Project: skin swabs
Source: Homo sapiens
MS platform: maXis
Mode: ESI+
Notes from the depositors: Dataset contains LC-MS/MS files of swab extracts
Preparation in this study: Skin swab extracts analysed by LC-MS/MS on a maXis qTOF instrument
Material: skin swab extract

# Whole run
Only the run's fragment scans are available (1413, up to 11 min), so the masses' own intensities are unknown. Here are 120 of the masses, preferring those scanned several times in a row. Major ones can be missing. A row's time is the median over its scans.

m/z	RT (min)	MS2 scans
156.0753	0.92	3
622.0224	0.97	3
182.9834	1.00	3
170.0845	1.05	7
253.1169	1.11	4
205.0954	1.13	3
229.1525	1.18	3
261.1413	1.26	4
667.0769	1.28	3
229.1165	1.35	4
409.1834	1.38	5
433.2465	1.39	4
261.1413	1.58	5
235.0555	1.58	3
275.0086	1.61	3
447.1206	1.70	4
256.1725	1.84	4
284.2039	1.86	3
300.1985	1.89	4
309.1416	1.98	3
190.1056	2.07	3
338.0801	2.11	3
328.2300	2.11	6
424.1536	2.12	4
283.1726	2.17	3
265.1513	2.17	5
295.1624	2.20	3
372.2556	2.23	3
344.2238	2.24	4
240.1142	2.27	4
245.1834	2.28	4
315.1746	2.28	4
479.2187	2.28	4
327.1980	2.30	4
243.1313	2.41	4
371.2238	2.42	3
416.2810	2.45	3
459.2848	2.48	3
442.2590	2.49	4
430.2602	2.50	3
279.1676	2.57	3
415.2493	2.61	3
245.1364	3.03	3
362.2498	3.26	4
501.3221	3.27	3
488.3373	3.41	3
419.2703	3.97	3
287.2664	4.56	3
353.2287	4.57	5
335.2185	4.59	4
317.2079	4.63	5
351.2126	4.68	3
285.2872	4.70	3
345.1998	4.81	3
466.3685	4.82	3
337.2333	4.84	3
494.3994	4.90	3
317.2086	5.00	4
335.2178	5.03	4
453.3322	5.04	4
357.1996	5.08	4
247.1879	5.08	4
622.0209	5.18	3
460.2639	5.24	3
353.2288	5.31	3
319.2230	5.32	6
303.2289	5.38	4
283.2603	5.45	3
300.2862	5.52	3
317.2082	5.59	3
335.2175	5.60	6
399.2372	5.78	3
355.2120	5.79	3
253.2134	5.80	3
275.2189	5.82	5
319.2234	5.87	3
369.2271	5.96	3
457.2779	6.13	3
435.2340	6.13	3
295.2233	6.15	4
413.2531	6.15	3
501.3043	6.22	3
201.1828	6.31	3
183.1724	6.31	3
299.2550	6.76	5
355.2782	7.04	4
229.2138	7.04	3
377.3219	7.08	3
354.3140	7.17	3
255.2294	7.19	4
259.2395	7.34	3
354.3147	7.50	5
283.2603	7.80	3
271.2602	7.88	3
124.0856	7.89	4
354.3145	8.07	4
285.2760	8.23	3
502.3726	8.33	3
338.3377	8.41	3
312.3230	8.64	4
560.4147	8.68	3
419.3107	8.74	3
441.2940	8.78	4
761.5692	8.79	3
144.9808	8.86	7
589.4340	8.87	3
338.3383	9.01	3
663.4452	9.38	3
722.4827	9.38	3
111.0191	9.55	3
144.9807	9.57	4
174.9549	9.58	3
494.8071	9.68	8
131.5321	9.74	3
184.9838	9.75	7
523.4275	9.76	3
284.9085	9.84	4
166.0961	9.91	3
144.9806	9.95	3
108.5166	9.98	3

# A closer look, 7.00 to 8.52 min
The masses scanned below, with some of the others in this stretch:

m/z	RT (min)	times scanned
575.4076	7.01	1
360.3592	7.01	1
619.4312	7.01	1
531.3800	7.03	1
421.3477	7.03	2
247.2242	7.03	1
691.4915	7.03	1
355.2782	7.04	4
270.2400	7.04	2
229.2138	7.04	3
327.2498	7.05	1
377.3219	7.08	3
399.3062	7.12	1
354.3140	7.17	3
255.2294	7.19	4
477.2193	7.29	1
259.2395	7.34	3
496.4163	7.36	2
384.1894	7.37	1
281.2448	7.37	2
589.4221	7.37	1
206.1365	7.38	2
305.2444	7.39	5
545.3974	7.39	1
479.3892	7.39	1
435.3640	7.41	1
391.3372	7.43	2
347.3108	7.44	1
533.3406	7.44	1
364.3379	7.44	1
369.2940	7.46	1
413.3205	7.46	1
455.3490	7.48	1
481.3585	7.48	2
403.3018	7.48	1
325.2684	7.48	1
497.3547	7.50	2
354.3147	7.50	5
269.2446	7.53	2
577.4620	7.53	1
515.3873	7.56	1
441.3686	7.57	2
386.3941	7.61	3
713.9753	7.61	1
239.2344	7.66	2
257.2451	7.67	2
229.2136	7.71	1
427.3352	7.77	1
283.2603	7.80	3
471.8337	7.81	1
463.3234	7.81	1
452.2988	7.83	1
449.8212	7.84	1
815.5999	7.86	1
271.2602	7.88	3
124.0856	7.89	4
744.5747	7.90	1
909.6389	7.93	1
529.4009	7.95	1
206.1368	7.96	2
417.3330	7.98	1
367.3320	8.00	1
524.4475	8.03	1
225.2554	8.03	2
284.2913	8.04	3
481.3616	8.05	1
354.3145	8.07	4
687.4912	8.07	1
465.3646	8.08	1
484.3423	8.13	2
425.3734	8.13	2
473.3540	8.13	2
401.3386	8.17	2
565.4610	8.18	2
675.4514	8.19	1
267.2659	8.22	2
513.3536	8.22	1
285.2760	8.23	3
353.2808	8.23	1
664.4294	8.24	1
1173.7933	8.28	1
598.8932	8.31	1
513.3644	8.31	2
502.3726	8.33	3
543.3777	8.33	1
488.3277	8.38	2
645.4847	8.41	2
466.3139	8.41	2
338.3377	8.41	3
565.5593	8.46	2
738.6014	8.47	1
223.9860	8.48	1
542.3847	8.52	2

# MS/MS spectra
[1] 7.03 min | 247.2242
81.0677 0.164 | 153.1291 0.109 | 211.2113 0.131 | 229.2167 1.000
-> Best ion formula, uncertain: C14H31O3+. Another ion of the same compound would help confirm this.

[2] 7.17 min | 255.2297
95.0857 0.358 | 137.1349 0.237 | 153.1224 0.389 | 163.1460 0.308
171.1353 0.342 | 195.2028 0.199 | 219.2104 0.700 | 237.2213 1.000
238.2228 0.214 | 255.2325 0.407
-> Peaks explained: 237.2213 C16H29O+, 219.2104 C16H27+. Ion formula C16H31O2+; adduct and structure open.

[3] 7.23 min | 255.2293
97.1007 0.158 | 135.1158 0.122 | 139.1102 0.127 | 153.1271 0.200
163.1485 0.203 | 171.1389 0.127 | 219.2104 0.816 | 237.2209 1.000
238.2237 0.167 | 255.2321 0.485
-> Ion formula C16H31O2+; adduct and structure open.

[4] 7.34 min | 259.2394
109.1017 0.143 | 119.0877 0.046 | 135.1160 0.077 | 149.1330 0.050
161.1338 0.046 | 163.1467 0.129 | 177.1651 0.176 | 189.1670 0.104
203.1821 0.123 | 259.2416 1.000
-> Ion formula C19H31+; adduct and structure open.

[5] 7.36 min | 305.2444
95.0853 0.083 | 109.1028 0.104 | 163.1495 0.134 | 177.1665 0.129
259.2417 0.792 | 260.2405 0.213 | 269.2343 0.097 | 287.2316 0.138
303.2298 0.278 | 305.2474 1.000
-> Neutral losses: H2O to 287.2316. Best ion formula, uncertain: C20H33O2+.

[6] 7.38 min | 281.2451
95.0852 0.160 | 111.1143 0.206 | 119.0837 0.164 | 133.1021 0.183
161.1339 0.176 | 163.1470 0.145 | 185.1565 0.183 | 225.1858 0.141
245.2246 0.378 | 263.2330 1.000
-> Neutral losses: H2O to 263.2330, 2 H2O to 245.2246. Best ion formula, uncertain: C18H33O2+.

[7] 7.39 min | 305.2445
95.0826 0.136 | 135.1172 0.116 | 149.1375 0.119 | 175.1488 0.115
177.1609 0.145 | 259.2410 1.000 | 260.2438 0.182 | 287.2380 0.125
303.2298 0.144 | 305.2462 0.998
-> Neutral losses: CH2O2 to 259.2410. Best ion formula, uncertain: C20H33O2+.

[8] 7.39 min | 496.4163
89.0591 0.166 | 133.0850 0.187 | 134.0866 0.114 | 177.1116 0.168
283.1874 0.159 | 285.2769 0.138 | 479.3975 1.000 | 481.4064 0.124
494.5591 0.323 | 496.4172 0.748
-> Best ion formula, uncertain: C26H58NO7+. A better scan would help confirm this.
Possible structures for C26H54O7 [M+NH4]+ (probability):
3,6,9,12,15,18-Hexaoxadotriacontan-1-ol, CCCCCCCCCCCCCCOCCOCCOCCOCCOCCOCCO, p=0.24
something else, p=0.76

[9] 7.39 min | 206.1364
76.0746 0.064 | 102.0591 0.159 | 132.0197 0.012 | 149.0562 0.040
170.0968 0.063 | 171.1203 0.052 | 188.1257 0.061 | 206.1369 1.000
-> Neutral losses: H2O to 188.1257. Ion formula C9H20NO4+; adduct and structure open. A better scan would help confirm this.

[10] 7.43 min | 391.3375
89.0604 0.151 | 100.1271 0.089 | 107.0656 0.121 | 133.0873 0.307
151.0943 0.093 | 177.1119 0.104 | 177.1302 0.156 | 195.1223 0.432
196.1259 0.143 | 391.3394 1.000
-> Best ion formula, uncertain: C22H47O5+. Possibly formed in the source.

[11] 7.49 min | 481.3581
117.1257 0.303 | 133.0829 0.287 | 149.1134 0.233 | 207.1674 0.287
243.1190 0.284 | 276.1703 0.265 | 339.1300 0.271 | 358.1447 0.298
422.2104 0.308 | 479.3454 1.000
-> By mass alone: 117.1257 C7H17O+. Formula: undetermined. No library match.

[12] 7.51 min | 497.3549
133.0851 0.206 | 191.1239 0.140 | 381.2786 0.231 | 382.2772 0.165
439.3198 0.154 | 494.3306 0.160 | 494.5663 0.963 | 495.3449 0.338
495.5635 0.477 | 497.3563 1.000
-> Formula: undetermined. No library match.

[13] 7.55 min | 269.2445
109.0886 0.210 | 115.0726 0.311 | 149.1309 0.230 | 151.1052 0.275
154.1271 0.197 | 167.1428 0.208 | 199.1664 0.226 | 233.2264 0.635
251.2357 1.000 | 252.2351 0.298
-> Neutral losses: H2O to 251.2357. Best ion formula, uncertain: C17H33O2+. Some main peaks are unassigned, so the spectrum may be mixed.

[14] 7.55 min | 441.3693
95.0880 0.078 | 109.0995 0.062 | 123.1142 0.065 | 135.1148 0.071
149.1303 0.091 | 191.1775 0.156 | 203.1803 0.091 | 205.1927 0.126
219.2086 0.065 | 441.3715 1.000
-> Best ion formula, uncertain: C30H49O2+.

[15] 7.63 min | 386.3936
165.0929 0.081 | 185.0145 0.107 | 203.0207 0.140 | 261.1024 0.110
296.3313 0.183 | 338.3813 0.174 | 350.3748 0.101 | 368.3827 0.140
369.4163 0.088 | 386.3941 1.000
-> Neutral losses: H2O to 368.3827, 2 H2O to 350.3748. Formula: undetermined. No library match.

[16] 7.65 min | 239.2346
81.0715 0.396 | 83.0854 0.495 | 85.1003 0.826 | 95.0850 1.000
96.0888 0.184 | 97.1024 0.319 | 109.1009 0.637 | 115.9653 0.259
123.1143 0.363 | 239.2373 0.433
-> Peaks explained: 95.0850 C7H11+, 85.1003 C6H13+. Ion formula C16H31O+; adduct and structure open. Likely class: Fatty Acyls.

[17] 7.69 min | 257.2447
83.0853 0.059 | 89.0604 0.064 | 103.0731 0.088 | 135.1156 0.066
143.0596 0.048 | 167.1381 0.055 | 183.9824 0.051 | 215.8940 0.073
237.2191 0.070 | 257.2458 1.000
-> Ion formula C16H33O2+; adduct and structure open. A better scan would help confirm this.

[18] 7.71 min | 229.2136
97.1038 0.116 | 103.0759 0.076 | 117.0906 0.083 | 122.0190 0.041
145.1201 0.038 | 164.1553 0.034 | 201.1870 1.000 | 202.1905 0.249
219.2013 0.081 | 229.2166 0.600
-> Tentatively Ethyl dodecanoate, CCCCCCCCCCCC(=O)OCC or a related isomer (C14H28O2, [M+H]+). Likely class: Fatty Acyls.

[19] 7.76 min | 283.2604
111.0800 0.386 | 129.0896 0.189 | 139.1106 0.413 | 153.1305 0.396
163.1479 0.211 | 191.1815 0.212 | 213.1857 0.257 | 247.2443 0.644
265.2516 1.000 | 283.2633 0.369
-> Neutral losses: H2O to 265.2516. Assigned product ions: 265.2516 C18H33O+, 247.2443 C18H31+, 213.1857 C13H25O2+, 139.1106 C9H15O+, 129.0896 C7H13O2+, 111.0800 C7H11O+. Best ion formula, uncertain: C18H35O2+.

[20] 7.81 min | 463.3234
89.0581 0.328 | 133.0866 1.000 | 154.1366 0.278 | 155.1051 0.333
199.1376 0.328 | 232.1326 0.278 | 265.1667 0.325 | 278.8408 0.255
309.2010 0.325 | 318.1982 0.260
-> By mass alone: 89.0581 C4H9O2+. Formula: undetermined. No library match.

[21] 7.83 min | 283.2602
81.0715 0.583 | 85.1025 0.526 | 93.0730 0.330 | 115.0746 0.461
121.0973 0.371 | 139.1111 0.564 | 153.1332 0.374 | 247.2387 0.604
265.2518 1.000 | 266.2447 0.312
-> Neutral losses: H2O to 265.2518, 2 H2O to 247.2387. Best ion formula, uncertain: C18H35O2+.

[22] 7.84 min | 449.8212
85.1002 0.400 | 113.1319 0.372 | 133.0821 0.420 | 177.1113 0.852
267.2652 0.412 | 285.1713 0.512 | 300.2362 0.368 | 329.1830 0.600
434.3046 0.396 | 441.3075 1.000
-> By mass alone: 113.1319 C8H17+, 85.1002 C6H13+. Formula: undetermined. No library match.

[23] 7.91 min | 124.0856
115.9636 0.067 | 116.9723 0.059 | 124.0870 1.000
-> Best ion formula, uncertain: C6H10N3+. A better scan would help confirm this.

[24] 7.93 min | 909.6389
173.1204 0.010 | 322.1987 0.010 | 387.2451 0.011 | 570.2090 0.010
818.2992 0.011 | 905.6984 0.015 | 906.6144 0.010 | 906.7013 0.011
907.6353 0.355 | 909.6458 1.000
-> Best ion formula, uncertain: C46H94NaO15+. Another ion of the same compound would help confirm this.

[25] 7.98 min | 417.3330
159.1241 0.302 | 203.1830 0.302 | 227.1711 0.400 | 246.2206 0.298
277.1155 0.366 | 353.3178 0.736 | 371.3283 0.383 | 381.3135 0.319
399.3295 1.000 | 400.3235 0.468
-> Neutral losses: 2 H2O to 381.3135, CH2O2 to 371.3283, CH2O2 + H2O to 353.3178. Best ion formula, uncertain: C27H45O3+. A better scan would help confirm this.

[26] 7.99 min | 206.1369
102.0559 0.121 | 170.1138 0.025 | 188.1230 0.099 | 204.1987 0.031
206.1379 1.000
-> Ion C9H20NO4+, likely [M+H]+ of C9H19NO4; structure open.

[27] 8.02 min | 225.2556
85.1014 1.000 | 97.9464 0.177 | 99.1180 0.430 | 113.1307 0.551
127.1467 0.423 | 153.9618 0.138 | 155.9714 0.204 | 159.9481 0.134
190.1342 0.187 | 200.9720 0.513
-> Ion formula C16H33+; adduct and structure open. A better scan would help confirm this.

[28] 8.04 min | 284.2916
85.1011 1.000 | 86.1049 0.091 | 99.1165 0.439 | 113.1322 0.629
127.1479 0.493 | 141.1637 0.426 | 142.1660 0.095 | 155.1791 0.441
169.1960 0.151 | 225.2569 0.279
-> Best ion formula, uncertain: C18H38NO+. A better scan would help confirm this.

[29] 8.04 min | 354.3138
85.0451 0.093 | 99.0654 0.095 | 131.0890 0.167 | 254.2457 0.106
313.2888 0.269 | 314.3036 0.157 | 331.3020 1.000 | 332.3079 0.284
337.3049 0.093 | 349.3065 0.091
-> Formula: undetermined. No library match.

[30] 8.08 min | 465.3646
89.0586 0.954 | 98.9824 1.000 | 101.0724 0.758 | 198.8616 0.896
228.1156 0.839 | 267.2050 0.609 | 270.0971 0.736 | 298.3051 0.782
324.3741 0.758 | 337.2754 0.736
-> Best ion formula, uncertain: C30H50NaO2+. Another ion of the same compound would help confirm this.

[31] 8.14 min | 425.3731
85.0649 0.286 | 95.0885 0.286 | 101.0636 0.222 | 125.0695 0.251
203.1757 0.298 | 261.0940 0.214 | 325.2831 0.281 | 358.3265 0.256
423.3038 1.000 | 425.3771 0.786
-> Best ion formula, uncertain: C30H49O+. A better scan would help confirm this. Some main peaks are unassigned, so the spectrum may be mixed.

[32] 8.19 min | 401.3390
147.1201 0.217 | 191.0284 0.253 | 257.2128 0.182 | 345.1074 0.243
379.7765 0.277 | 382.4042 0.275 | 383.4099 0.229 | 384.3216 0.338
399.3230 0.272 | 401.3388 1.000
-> Best ion formula, uncertain: C27H45O2+. A better scan would help confirm this. Some main peaks are unassigned, so the spectrum may be mixed.

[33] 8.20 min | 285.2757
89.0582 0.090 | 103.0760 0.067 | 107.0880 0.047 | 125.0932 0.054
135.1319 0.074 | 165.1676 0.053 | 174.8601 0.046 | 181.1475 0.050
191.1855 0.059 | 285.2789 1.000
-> Ion formula C18H37O2+; adduct and structure open. A better scan would help confirm this.

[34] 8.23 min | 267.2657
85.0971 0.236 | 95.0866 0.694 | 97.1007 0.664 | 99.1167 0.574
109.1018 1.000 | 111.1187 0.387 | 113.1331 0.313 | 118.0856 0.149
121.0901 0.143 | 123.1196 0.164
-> Best ion formula, uncertain: C18H35O+. A better scan would help confirm this.

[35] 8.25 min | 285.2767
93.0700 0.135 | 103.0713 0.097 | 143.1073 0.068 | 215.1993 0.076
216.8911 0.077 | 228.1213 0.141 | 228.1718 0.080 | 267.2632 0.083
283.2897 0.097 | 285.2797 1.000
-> Ion formula C18H37O2+; adduct and structure open. A better scan would help confirm this.

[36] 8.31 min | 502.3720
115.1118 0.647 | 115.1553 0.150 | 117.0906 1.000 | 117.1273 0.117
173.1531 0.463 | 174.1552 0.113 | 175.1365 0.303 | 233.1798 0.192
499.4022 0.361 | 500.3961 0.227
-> By mass alone: 117.1273 C7H17O+. Formula: undetermined. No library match.

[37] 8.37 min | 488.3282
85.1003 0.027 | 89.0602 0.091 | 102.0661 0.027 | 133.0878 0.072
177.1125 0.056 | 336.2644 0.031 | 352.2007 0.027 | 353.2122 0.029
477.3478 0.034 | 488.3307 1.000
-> By mass alone: 89.0602 C4H9O2+, 85.1003 C6H13+. Formula: undetermined. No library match.

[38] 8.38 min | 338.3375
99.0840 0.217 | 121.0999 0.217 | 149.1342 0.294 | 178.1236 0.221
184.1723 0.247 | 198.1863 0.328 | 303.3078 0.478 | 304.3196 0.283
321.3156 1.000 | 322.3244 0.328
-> A weak lead: FA 22:1 amide, C22H43NO, [M+H]+. A better scan would help confirm this.

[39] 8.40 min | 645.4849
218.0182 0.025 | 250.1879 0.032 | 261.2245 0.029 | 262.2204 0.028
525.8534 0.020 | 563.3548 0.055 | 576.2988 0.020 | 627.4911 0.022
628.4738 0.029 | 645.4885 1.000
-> Best ion formula, uncertain: C34H70NaO9+. Another ion of the same compound would help confirm this.

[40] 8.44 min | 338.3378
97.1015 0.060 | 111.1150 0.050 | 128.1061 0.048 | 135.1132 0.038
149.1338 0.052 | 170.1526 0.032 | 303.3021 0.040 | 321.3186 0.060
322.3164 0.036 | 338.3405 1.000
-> Neutral losses: H2O + NH3 to 303.3021. Probably FA 22:1 amide, C22H43NO, as [M+H]+. A better scan would help confirm this.

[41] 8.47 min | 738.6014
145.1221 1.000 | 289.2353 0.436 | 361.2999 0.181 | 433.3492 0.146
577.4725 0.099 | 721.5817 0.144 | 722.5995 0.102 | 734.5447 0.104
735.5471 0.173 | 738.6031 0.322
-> Assigned product ions: 721.5817 C40H81O10+, 433.3492 C24H49O6+, 289.2353 C16H33O4+, 145.1221 C8H17O2+. Best ion formula, uncertain: C40H84NO10+.
Possible structures for C40H80O10 [M+NH4]+ (probability):
1,6,11,16,21,26,31,36,41,46-decaoxacyclopentacontane, C1CCOCCCCOCCCCOCCCCOCCCCOCCCCOCCCCOCCCCOCCCCOCCCCOC1, p=0.48
something else, p=0.52

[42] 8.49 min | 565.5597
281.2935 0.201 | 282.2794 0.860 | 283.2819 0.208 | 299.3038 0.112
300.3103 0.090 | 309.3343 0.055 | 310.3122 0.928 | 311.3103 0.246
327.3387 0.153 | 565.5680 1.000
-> Tentatively N-[2-(hexadecanoylamino)ethyl]octadecanamide, CCCCCCCCCCCCCCCCCC(=O)NCCNC(=O)CCCCCCCCCCCCCCC or a related isomer (C36H72N2O2, [M+H]+). A better scan would help confirm this.

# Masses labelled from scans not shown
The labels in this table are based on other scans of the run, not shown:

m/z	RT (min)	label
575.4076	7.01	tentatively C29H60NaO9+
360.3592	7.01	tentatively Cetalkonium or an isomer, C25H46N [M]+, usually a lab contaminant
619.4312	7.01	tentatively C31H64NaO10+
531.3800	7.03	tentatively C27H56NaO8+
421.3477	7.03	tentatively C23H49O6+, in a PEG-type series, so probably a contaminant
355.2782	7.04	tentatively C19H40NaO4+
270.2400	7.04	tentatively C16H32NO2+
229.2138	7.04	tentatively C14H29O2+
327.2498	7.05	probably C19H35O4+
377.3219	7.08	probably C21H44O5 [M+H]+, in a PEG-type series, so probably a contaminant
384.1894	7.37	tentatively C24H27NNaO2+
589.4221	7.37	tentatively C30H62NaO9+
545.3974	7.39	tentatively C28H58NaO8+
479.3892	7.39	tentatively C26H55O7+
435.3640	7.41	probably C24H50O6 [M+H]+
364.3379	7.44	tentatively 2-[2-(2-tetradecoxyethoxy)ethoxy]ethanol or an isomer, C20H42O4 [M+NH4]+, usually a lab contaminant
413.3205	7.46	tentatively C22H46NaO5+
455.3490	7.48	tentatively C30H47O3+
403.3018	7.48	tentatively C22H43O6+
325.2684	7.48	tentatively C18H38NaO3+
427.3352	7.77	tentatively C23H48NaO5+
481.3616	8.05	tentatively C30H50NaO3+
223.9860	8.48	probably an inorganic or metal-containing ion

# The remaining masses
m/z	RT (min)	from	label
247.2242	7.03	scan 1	tentatively C14H31O3+
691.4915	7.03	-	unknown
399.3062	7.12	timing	probably [M+Na]+ of the molecule that gives 377.3219 (C21H44O5), in a PEG-type series, so probably a contaminant
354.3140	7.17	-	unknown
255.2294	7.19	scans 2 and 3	C16H31O2+
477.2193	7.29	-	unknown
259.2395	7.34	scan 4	C19H31+
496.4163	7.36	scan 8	tentatively C26H58NO7+
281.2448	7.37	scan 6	tentatively C18H33O2+
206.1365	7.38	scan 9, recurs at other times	probably C9H20NO4+ (perhaps background, or a peak's tail)
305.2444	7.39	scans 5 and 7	tentatively C20H33O2+
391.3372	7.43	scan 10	tentatively C22H47O5+
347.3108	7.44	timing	probably [M+H]+ of the molecule that gives 364.3379 (tentatively 2-[2-(2-tetradecoxyethoxy)ethoxy]ethanol or an isomer), usually a lab contaminant
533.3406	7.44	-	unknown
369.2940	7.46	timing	probably [M+Na]+ of the molecule that gives 364.3379 (tentatively 2-[2-(2-tetradecoxyethoxy)ethoxy]ethanol or an isomer), usually a lab contaminant
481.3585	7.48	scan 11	unknown
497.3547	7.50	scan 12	unknown
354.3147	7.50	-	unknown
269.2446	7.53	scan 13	tentatively C17H33O2+ (the spectrum may be mixed)
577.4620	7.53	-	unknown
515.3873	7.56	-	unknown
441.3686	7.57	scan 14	tentatively C30H49O2+
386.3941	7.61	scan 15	unknown
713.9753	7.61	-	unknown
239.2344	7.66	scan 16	C16H31O+
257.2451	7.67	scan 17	probably C16H33O2+
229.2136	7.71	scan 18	tentatively Ethyl dodecanoate or an isomer, C14H28O2 [M+H]+
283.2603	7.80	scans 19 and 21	tentatively C18H35O2+
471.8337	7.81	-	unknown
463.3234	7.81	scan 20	unknown
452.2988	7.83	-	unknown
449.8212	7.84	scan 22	unknown
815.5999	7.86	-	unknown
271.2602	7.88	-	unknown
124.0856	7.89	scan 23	tentatively C6H10N3+
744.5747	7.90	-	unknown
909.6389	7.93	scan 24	tentatively C46H94NaO15+
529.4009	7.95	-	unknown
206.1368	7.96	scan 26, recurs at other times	probably C9H19NO4 [M+H]+ (perhaps background, or a peak's tail)
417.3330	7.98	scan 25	tentatively C27H45O3+
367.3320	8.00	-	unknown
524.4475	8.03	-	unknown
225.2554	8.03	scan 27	probably C16H33+
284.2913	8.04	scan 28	tentatively C18H38NO+
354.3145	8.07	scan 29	unknown
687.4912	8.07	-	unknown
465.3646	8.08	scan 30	tentatively C30H50NaO2+
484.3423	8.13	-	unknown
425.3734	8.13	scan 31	tentatively C30H49O+ (the spectrum may be mixed)
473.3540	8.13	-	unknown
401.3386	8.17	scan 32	tentatively C27H45O2+ (the spectrum may be mixed)
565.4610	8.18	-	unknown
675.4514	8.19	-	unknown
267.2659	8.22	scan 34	tentatively C18H35O+
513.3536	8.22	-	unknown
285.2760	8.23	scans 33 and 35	probably C18H37O2+
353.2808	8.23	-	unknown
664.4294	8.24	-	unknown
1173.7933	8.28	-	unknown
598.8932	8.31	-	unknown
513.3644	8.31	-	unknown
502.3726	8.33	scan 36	unknown
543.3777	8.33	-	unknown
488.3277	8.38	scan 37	unknown
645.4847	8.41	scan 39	tentatively C34H70NaO9+
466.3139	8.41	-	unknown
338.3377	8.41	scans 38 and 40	likely FA 22:1 amide, C22H43NO [M+H]+, usually a lab contaminant
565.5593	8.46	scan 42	tentatively N-[2-(hexadecanoylamino)ethyl]octadecanamide or an isomer, C36H72N2O2 [M+H]+, usually a lab contaminant
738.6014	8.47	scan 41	tentatively C40H84NO10+
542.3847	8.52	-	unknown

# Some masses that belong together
- At 7.08 min, 2 masses probably come from one molecule, C21H44O5, in a PEG-type series, so probably a contaminant: 377.3219 [M+H]+ and 399.3062 [M+Na]+.
- At 7.44 min, 3 masses probably come from one molecule, tentatively 2-[2-(2-tetradecoxyethoxy)ethoxy]ethanol or an isomer (C20H42O4), usually a lab contaminant: 364.3379 [M+NH4]+, 347.3108 [M+H]+ and 369.2940 [M+Na]+.